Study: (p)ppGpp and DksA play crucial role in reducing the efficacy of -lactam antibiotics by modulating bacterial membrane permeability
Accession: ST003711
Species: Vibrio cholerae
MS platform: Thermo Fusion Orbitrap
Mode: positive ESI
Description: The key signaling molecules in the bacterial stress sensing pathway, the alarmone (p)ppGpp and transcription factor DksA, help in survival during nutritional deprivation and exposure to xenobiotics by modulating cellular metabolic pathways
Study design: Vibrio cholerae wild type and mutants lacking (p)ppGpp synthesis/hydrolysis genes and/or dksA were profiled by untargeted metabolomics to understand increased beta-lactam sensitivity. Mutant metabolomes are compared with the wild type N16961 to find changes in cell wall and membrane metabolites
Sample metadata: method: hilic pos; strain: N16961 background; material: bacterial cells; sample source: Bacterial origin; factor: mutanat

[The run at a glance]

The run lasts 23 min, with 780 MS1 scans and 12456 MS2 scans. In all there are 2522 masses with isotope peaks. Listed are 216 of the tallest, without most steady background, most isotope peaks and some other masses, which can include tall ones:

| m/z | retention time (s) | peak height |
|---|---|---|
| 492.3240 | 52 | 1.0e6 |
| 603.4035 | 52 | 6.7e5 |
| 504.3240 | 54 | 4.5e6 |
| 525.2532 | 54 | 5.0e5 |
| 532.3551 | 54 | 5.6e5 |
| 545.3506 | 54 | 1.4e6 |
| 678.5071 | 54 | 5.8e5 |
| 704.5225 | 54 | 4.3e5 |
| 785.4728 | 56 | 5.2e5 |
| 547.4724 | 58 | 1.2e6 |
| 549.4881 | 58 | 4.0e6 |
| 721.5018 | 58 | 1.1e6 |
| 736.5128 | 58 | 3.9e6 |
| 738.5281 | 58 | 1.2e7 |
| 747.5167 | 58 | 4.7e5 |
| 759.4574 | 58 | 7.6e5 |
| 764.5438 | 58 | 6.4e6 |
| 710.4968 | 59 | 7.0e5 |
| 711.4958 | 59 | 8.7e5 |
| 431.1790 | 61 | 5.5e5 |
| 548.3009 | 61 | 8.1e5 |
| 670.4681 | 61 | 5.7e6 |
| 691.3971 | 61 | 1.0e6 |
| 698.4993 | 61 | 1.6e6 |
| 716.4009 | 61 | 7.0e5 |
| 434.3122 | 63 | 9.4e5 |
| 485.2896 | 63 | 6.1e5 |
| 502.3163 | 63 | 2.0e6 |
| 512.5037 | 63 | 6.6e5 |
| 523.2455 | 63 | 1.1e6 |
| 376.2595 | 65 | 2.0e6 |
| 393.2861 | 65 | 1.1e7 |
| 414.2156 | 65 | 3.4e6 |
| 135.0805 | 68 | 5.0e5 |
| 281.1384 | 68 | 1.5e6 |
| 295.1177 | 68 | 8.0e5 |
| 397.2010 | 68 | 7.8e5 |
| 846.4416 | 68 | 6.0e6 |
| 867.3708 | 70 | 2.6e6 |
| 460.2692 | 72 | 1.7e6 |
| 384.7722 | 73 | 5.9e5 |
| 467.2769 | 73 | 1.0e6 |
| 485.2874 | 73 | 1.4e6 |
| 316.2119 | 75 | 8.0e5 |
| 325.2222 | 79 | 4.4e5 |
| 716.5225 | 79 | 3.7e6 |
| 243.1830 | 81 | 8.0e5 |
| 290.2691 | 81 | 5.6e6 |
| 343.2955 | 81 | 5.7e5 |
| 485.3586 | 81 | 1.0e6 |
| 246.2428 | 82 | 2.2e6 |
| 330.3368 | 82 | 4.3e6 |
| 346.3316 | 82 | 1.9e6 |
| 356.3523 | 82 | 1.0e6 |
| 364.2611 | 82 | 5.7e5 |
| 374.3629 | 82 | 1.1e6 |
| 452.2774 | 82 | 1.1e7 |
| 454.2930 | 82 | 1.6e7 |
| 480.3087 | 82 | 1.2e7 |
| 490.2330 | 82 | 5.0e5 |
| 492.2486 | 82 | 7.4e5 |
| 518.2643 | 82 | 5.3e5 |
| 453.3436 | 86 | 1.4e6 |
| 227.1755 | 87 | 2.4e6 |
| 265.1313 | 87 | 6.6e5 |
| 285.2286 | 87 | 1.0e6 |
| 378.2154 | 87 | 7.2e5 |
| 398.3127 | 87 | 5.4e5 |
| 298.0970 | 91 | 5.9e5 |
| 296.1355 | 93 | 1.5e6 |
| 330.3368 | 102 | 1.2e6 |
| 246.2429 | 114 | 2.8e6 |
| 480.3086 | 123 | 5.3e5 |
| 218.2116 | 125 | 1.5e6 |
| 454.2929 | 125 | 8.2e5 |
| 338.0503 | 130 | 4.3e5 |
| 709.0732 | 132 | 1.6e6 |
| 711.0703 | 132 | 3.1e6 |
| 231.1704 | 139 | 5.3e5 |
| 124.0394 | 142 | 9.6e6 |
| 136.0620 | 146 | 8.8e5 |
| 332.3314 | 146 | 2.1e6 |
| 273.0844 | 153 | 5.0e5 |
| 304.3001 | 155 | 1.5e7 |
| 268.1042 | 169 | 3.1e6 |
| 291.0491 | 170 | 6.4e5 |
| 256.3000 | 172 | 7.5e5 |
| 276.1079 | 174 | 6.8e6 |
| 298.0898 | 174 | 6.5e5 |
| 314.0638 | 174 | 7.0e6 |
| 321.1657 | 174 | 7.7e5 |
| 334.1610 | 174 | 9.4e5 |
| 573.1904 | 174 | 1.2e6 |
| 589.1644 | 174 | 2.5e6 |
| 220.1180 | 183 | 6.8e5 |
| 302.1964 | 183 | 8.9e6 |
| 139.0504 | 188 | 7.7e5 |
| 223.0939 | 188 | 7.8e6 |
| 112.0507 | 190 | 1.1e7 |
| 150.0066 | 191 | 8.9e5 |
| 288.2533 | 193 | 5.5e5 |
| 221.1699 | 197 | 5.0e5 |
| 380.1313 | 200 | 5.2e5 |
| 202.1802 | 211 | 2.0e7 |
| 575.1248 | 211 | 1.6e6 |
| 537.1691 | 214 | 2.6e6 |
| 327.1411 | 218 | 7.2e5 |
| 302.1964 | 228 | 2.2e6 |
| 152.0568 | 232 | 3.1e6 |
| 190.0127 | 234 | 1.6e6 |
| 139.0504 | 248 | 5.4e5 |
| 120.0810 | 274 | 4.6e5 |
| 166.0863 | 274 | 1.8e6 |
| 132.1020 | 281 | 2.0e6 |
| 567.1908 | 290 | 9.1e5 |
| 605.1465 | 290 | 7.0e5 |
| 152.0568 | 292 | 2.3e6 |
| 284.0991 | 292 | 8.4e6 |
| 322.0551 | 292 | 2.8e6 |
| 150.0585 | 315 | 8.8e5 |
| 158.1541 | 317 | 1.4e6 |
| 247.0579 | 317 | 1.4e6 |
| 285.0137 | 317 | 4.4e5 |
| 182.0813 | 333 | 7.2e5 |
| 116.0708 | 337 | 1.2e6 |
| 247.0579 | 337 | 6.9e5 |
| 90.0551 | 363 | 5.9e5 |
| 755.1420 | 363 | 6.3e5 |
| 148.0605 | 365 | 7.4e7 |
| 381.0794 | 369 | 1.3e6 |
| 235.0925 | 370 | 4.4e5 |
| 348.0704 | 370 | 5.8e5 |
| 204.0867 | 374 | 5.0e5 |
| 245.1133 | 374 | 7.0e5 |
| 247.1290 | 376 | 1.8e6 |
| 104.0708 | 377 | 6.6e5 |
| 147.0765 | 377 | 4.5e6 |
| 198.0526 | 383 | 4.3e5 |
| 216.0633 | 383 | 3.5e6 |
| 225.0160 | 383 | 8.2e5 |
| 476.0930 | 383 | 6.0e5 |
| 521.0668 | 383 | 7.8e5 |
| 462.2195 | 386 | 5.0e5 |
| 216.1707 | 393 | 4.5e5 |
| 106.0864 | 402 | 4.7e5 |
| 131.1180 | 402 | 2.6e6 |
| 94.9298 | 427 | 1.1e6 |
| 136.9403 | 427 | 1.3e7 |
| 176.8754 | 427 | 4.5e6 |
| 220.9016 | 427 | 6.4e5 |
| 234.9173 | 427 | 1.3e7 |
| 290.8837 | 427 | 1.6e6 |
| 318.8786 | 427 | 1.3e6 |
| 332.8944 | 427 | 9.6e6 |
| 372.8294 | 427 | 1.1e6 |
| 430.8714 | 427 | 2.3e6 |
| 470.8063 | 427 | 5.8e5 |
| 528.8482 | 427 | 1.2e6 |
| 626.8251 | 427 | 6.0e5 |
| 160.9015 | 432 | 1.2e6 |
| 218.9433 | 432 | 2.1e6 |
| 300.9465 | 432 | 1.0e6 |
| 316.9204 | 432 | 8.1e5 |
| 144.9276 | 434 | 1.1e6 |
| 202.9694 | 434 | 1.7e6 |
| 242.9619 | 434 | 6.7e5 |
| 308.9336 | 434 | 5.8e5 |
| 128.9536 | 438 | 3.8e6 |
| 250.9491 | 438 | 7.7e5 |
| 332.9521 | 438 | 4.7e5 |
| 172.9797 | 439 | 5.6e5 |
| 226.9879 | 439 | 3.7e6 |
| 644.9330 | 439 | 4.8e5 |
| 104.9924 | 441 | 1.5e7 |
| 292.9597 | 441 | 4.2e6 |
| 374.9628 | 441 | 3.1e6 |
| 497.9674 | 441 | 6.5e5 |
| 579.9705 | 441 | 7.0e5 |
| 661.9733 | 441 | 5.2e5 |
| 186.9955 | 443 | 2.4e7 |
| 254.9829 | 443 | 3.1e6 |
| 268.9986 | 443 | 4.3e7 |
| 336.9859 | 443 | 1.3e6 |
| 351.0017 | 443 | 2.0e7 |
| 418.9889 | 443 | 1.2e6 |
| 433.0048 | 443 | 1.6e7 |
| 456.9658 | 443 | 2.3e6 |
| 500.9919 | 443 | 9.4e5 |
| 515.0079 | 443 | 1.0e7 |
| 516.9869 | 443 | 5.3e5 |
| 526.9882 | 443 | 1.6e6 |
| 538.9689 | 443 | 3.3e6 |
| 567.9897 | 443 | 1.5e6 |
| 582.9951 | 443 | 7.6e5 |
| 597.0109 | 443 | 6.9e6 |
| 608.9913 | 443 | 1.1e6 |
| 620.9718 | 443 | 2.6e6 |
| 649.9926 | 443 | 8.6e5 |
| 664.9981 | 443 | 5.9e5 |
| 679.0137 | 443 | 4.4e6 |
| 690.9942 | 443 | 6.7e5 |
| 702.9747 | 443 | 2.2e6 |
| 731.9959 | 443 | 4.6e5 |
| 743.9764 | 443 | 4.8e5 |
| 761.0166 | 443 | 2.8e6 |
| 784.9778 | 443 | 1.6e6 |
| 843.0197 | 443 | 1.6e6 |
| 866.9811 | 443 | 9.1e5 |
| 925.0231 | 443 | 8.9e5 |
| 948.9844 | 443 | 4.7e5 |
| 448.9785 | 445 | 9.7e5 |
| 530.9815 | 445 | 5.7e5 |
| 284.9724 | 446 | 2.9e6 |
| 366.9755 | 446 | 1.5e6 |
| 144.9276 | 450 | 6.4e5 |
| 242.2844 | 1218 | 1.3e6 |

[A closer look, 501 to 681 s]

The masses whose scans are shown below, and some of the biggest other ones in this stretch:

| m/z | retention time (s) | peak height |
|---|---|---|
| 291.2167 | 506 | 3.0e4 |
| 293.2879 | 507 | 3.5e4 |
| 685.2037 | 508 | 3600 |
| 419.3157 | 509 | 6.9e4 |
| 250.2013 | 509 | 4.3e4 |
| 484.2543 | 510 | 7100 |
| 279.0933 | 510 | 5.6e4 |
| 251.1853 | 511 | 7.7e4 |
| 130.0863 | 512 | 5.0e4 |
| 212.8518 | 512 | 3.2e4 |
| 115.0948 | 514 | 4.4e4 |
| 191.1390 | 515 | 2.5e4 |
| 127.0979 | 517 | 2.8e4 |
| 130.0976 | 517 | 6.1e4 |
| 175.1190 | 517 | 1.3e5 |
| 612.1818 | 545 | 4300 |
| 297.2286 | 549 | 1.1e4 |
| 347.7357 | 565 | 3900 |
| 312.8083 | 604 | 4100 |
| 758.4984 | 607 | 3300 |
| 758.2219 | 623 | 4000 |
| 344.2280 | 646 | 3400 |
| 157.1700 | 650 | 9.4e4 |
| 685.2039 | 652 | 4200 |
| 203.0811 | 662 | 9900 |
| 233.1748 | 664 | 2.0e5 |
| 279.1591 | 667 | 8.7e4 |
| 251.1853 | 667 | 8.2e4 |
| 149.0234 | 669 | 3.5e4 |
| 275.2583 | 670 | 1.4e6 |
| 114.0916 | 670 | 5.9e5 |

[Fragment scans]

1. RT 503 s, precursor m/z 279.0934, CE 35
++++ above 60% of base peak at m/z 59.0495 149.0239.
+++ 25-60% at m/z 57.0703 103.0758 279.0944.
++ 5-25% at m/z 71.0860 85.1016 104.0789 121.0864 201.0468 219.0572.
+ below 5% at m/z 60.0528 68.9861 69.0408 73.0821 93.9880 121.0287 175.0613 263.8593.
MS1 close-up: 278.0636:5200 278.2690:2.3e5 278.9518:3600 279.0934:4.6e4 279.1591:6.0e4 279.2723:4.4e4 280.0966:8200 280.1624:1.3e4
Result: Tentative composition C18H16OP+. The spectrum may be mixed.

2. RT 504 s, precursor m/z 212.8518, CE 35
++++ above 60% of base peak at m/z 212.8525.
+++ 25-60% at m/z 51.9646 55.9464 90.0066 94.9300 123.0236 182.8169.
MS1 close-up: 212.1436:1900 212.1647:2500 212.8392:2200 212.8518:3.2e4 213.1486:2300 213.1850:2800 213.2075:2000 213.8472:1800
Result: Reads as inorganic or metal-containing ion. Estimated probability 0.65.

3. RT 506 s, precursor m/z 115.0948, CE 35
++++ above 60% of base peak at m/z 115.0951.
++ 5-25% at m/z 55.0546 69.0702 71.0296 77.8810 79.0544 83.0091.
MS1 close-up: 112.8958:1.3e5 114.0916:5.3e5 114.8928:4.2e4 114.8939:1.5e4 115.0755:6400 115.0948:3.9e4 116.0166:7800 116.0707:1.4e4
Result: Composition C6H12NO+; not identified further. The selected precursor is its M+1 isotope peak. Estimated probability 0.98. The spectrum may be mixed.

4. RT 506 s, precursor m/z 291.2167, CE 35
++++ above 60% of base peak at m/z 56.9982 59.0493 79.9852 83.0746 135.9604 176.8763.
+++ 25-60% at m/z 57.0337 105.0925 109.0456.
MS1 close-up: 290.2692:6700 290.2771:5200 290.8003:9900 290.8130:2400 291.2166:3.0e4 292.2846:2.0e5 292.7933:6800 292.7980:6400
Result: Tentative composition C15H31O5+. This scan alone may not settle the call. Much of the strong signal is not assigned to this ion.

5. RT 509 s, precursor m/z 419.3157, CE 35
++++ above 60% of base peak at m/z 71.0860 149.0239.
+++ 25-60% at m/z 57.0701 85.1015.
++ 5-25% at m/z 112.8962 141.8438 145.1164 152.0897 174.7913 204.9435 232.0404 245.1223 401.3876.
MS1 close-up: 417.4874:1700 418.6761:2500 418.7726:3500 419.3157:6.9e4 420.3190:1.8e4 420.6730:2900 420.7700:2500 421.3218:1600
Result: Likely formula C26H42O4 ([M+H]+, ion C26H43O4+). This scan alone may not settle the call. Estimated probability 0.93.
Assigned peaks: 57.0701 C4H9+; 71.0860 C5H11+; 85.1015 C6H13+; 149.0239 C8H5O3+

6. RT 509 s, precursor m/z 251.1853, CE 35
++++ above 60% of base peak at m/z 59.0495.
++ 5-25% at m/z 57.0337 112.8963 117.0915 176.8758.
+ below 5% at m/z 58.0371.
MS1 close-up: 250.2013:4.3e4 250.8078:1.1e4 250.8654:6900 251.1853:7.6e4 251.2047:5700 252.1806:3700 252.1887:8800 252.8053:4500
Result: [M+H]+ of C12H26O5; best candidate, uncertain: Tetrapropylene glycol, CC(O)COC(C)COC(C)COC(C)CO. Estimated probability 0.53.
Candidates for C12H26O5 [M+H]+, with the chance of each: Tetrapropylene glycol, CC(O)COC(C)COC(C)COC(C)CO, p=0.53; CC(O)COC(C)COCC(C)OCC(C)O, p=0.06; 1-[2-[2-(2-hydroxypropoxy)propoxy]propoxy]propan-2-ol, CC(O)COCC(C)OCC(C)OCC(C)O, p=0.05; CC(O)COCC(C)OC(C)COCC(C)O, p=0.05; 3-[3-[3-(3-hydroxypropoxy)propoxy]propoxy]propan-1-ol, OCCCOCCCOCCCOCCCO, p=0.05; something else, p=0.26
Assigned peaks: 57.0337 C3H5O+; 59.0495 C3H7O+ (C9H20O4 lost); 117.0915 C6H13O2+ (C6H14O3 lost)

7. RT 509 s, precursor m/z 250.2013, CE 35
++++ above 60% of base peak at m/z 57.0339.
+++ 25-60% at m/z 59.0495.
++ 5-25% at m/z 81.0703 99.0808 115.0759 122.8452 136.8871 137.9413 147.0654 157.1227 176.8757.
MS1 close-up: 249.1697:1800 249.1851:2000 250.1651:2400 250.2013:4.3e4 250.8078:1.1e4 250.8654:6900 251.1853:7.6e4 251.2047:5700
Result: Tentative composition C12H28NO4+. Estimated probability 0.67.
Candidates for C12H24O4 [M+NH4]+, with the chance of each: C=CCOCC(C)OCC(C)OCC(C)O, p=0.31; 2-[2-(2-prop-2-enoxypropoxy)propoxy]propan-1-ol, C=CCOC(C)COC(C)COC(C)CO, p=0.05; something else, p=0.64
Assigned peaks: 57.0339 C3H5O+; 59.0495 C3H7O+ (C9H21NO3 lost); 81.0703 C6H9+; 99.0808 C6H11O+; 115.0759 C6H11O2+; 157.1227 C9H17O2+

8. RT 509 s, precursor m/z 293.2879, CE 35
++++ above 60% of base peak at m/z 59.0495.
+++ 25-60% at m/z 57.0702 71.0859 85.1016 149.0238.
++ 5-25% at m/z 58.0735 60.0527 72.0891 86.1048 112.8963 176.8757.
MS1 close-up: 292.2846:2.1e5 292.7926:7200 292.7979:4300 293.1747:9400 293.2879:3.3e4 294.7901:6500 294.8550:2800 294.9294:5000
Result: Likely formula C16H34O3 ([M+NH4]+, ion C16H38NO3+). The selected precursor is its M+1 isotope peak. Estimated probability 0.89.

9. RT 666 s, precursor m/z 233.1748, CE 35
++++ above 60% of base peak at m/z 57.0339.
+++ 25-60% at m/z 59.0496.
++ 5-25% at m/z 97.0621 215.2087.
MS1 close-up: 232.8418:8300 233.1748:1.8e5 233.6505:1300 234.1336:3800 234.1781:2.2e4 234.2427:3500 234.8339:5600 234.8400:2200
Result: Composition C12H25O4+; not identified further. Estimated probability 0.99.
Assigned peaks: 57.0339 C3H5O+ (C9H20O3 lost); 59.0496 C3H7O+ (C9H18O3 lost)

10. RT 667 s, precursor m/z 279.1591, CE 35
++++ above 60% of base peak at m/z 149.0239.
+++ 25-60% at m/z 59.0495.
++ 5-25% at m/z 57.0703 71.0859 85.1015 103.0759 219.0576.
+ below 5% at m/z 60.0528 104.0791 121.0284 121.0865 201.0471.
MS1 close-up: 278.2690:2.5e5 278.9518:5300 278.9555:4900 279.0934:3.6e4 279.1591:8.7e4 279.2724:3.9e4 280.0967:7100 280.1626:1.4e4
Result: Composition C16H23O4+; not identified further. Estimated probability 1.00.
Candidates for C16H22O4 [M+H]+, with the chance of each: Octyl hydrogen phthalate, CCCCCCCCOC(=O)c1ccccc1C(=O)O, p=0.15; Diisobutyl phthalate, CC(C)COC(=O)c1ccccc1C(=O)OCC(C)C, p=0.06; Dibutyl phthalate, CCCCOC(=O)c1ccccc1C(=O)OCCCC, p=0.05; something else, p=0.74
Assigned peaks: 57.0703 C4H9+; 59.0495 C3H7O+; 71.0859 C5H11+; 85.1015 C6H13+ (C10H10O4 lost); 103.0759 C5H11O2+ (C11H12O2 lost); 121.0865 C5H13O3+ (C11H10O lost); 149.0239 C8H5O3+ (C8H18O lost)

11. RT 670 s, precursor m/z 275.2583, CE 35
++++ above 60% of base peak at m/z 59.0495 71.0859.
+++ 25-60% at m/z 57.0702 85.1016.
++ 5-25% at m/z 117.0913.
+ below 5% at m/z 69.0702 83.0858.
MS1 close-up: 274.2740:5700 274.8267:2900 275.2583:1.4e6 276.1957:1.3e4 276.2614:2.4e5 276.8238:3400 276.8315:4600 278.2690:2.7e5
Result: Likely formula C16H34O3 ([M+H]+, ion C16H35O3+). Estimated probability 0.99.
Candidates for C16H34O3 [M+H]+, with the chance of each: 1-(1-decoxypropan-2-yloxy)propan-2-ol, CCCCCCCCCCOCC(C)OCC(C)O, p=0.11; CC(C)CCCC(C)CCOCC(C)OCC(C)O (in silico), p=0.08; something else, p=0.81
Assigned peaks: 57.0702 C4H9+; 59.0495 C3H7O+; 71.0859 C5H11+; 85.1016 C6H13+ (C10H22O3 lost); 117.0913 C6H13O2+ (C10H22O lost)

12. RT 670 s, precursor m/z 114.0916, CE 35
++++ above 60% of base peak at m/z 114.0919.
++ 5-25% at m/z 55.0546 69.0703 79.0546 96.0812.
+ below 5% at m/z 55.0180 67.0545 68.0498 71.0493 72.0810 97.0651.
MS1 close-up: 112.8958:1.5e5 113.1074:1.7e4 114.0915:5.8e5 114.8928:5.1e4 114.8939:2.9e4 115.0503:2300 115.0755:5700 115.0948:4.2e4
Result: Composition C6H12NO+; not identified further. Estimated probability 1.00.
Assigned peaks: 55.0180 C3H3O+ (C3H9N lost); 55.0546 C4H7+ (C2H5NO lost); 67.0545 C5H7+ (CH5NO lost); 68.0498 C4H6N+ (C2H6O lost); 69.0703 C5H9+ (CH3NO lost); 71.0493 C4H7O+ (C2H5N lost); 72.0810 C4H10N+ (C2H2O lost); 79.0546 C6H7+ (H2O + NH3 lost); 96.0812 C6H10N+ (H2O lost); 97.0651 C6H9O+ (NH3 lost); 114.0919 C6H12NO+ precursor

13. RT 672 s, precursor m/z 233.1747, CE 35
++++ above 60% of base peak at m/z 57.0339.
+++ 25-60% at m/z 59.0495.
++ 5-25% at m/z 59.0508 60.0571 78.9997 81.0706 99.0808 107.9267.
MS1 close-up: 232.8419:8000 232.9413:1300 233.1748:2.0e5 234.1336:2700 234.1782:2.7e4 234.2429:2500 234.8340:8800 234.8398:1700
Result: Composition C12H25O4+; not identified further. Estimated probability 0.99.
Candidates, with the chance of each: C=CCOCC(C)OCC(C)OCC(C)O as [M+H]+, p=0.15; Tetrapropylene glycol, CC(O)COC(C)COC(C)COC(C)CO as [M+H-H2O]+, p=0.05; something else, p=0.80
Assigned peaks: 57.0339 C3H5O+ (C9H20O3 lost); 59.0495 C3H7O+ (C9H18O3 lost); 81.0706 C6H9+; 99.0808 C6H11O+ (C6H14O3 lost)

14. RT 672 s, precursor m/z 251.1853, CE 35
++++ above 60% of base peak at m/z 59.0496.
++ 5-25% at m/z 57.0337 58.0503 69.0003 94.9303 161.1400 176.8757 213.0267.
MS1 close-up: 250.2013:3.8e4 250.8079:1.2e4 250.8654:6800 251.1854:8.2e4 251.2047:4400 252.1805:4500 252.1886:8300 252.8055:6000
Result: Composition C12H27O5+; not identified further. Another ion of the same compound would help confirm this. Estimated probability 0.95.
Assigned peaks: 57.0337 C3H5O+; 59.0496 C3H7O+ (C9H20O4 lost)

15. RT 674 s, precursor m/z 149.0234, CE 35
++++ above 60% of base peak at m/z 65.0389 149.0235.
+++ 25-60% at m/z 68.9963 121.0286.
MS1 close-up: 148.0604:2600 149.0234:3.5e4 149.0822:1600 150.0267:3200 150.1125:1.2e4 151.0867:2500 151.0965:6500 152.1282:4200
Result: Composition C8H5O3+; not identified further. Estimated probability 1.00.
Assigned peaks: 65.0389 C5H5+ (C3O3 lost); 121.0286 C7H5O2+ (CO lost); 149.0235 C8H5O3+ precursor

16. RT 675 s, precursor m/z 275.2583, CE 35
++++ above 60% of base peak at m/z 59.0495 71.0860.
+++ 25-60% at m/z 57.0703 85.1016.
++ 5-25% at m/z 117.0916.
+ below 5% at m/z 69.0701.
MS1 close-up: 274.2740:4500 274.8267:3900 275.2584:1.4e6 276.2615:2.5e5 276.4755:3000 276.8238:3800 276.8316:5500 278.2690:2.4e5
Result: Likely formula C16H34O3 ([M+H]+, ion C16H35O3+). Estimated probability 0.99.
Candidates for C16H34O3 [M+H]+, with the chance of each: 1-(1-decoxypropan-2-yloxy)propan-2-ol, CCCCCCCCCCOCC(C)OCC(C)O, p=0.11; CC(C)CCCC(C)CCOCC(C)OCC(C)O (in silico), p=0.08; something else, p=0.81
Assigned peaks: 57.0703 C4H9+; 59.0495 C3H7O+; 71.0860 C5H11+; 85.1016 C6H13+ (C10H22O3 lost); 117.0916 C6H13O2+ (C10H22O lost)

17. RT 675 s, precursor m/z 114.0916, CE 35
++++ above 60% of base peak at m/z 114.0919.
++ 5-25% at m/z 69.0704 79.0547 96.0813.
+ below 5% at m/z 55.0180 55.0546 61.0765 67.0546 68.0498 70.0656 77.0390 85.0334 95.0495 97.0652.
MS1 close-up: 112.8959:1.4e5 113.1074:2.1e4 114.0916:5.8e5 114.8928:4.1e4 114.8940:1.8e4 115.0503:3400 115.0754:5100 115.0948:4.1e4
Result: Composition C6H12NO+; not identified further. Estimated probability 1.00.
Assigned peaks: 55.0180 C3H3O+ (C3H9N lost); 55.0546 C4H7+ (C2H5NO lost); 67.0546 C5H7+ (CH5NO lost); 68.0498 C4H6N+ (C2H6O lost); 69.0704 C5H9+ (CH3NO lost); 70.0656 C4H8N+ (C2H4O lost); 79.0547 C6H7+ (H2O + NH3 lost); 96.0813 C6H10N+ (H2O lost); 97.0652 C6H9O+ (NH3 lost); 114.0919 C6H12NO+ precursor

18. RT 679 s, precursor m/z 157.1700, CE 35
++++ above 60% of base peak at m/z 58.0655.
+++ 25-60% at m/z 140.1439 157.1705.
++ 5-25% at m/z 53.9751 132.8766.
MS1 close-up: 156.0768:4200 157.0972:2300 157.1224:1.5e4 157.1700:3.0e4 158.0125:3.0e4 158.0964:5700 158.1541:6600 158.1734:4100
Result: Composition C9H21N2+; not identified further. Estimated probability 0.99.
Assigned peaks: 58.0655 C3H8N+ (C6H13N lost); 140.1439 C9H18N+ (NH3 lost); 157.1705 C9H21N2+ precursor

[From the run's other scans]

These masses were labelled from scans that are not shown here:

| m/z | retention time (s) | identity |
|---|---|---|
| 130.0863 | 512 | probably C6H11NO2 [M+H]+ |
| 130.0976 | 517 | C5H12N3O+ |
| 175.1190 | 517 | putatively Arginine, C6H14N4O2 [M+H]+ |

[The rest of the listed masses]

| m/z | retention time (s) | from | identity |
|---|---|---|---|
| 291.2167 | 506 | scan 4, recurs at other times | tentatively C15H31O5+ (the spectrum may be mixed) (perhaps background, or a peak's tail) |
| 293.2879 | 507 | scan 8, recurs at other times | perhaps an isotope peak of C16H38NO3+ (perhaps background, or a peak's tail) |
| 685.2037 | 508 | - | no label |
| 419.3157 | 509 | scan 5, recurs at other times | probably C26H42O4 [M+H]+ (perhaps background, or a peak's tail) |
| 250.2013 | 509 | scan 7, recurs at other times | tentatively C12H28NO4+ (perhaps background, or a peak's tail) |
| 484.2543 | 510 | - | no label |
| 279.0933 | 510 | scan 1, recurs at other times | tentatively C18H16OP+ (the spectrum may be mixed) (perhaps background, or a peak's tail) |
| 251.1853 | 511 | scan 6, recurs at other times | tentatively Tetrapropylene glycol, C12H26O5 [M+H]+, usually a lab contaminant (perhaps background, or a peak's tail) |
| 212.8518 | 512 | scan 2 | probably an inorganic or metal-containing ion |
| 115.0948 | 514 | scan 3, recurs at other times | perhaps an isotope peak of C6H12NO+ (perhaps background, or a peak's tail) |
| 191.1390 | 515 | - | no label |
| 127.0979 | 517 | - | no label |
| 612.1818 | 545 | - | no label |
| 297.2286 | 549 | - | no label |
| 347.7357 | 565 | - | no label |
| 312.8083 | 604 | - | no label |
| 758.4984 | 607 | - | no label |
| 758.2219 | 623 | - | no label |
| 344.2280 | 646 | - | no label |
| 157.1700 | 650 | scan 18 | C9H21N2+ |
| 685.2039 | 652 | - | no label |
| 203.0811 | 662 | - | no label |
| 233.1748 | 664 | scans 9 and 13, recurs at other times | C12H25O4+ (perhaps background, or a peak's tail) |
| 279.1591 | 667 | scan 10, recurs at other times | C16H23O4+ (perhaps background, or a peak's tail) |
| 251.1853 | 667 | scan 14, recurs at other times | probably C12H27O5+ (perhaps background, or a peak's tail) |
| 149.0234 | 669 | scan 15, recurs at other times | C8H5O3+ (perhaps background, or a peak's tail) |
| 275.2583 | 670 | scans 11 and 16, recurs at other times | probably C16H34O3 [M+H]+ (perhaps background, or a peak's tail) |
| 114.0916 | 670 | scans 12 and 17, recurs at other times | C6H12NO+ (perhaps background, or a peak's tail) |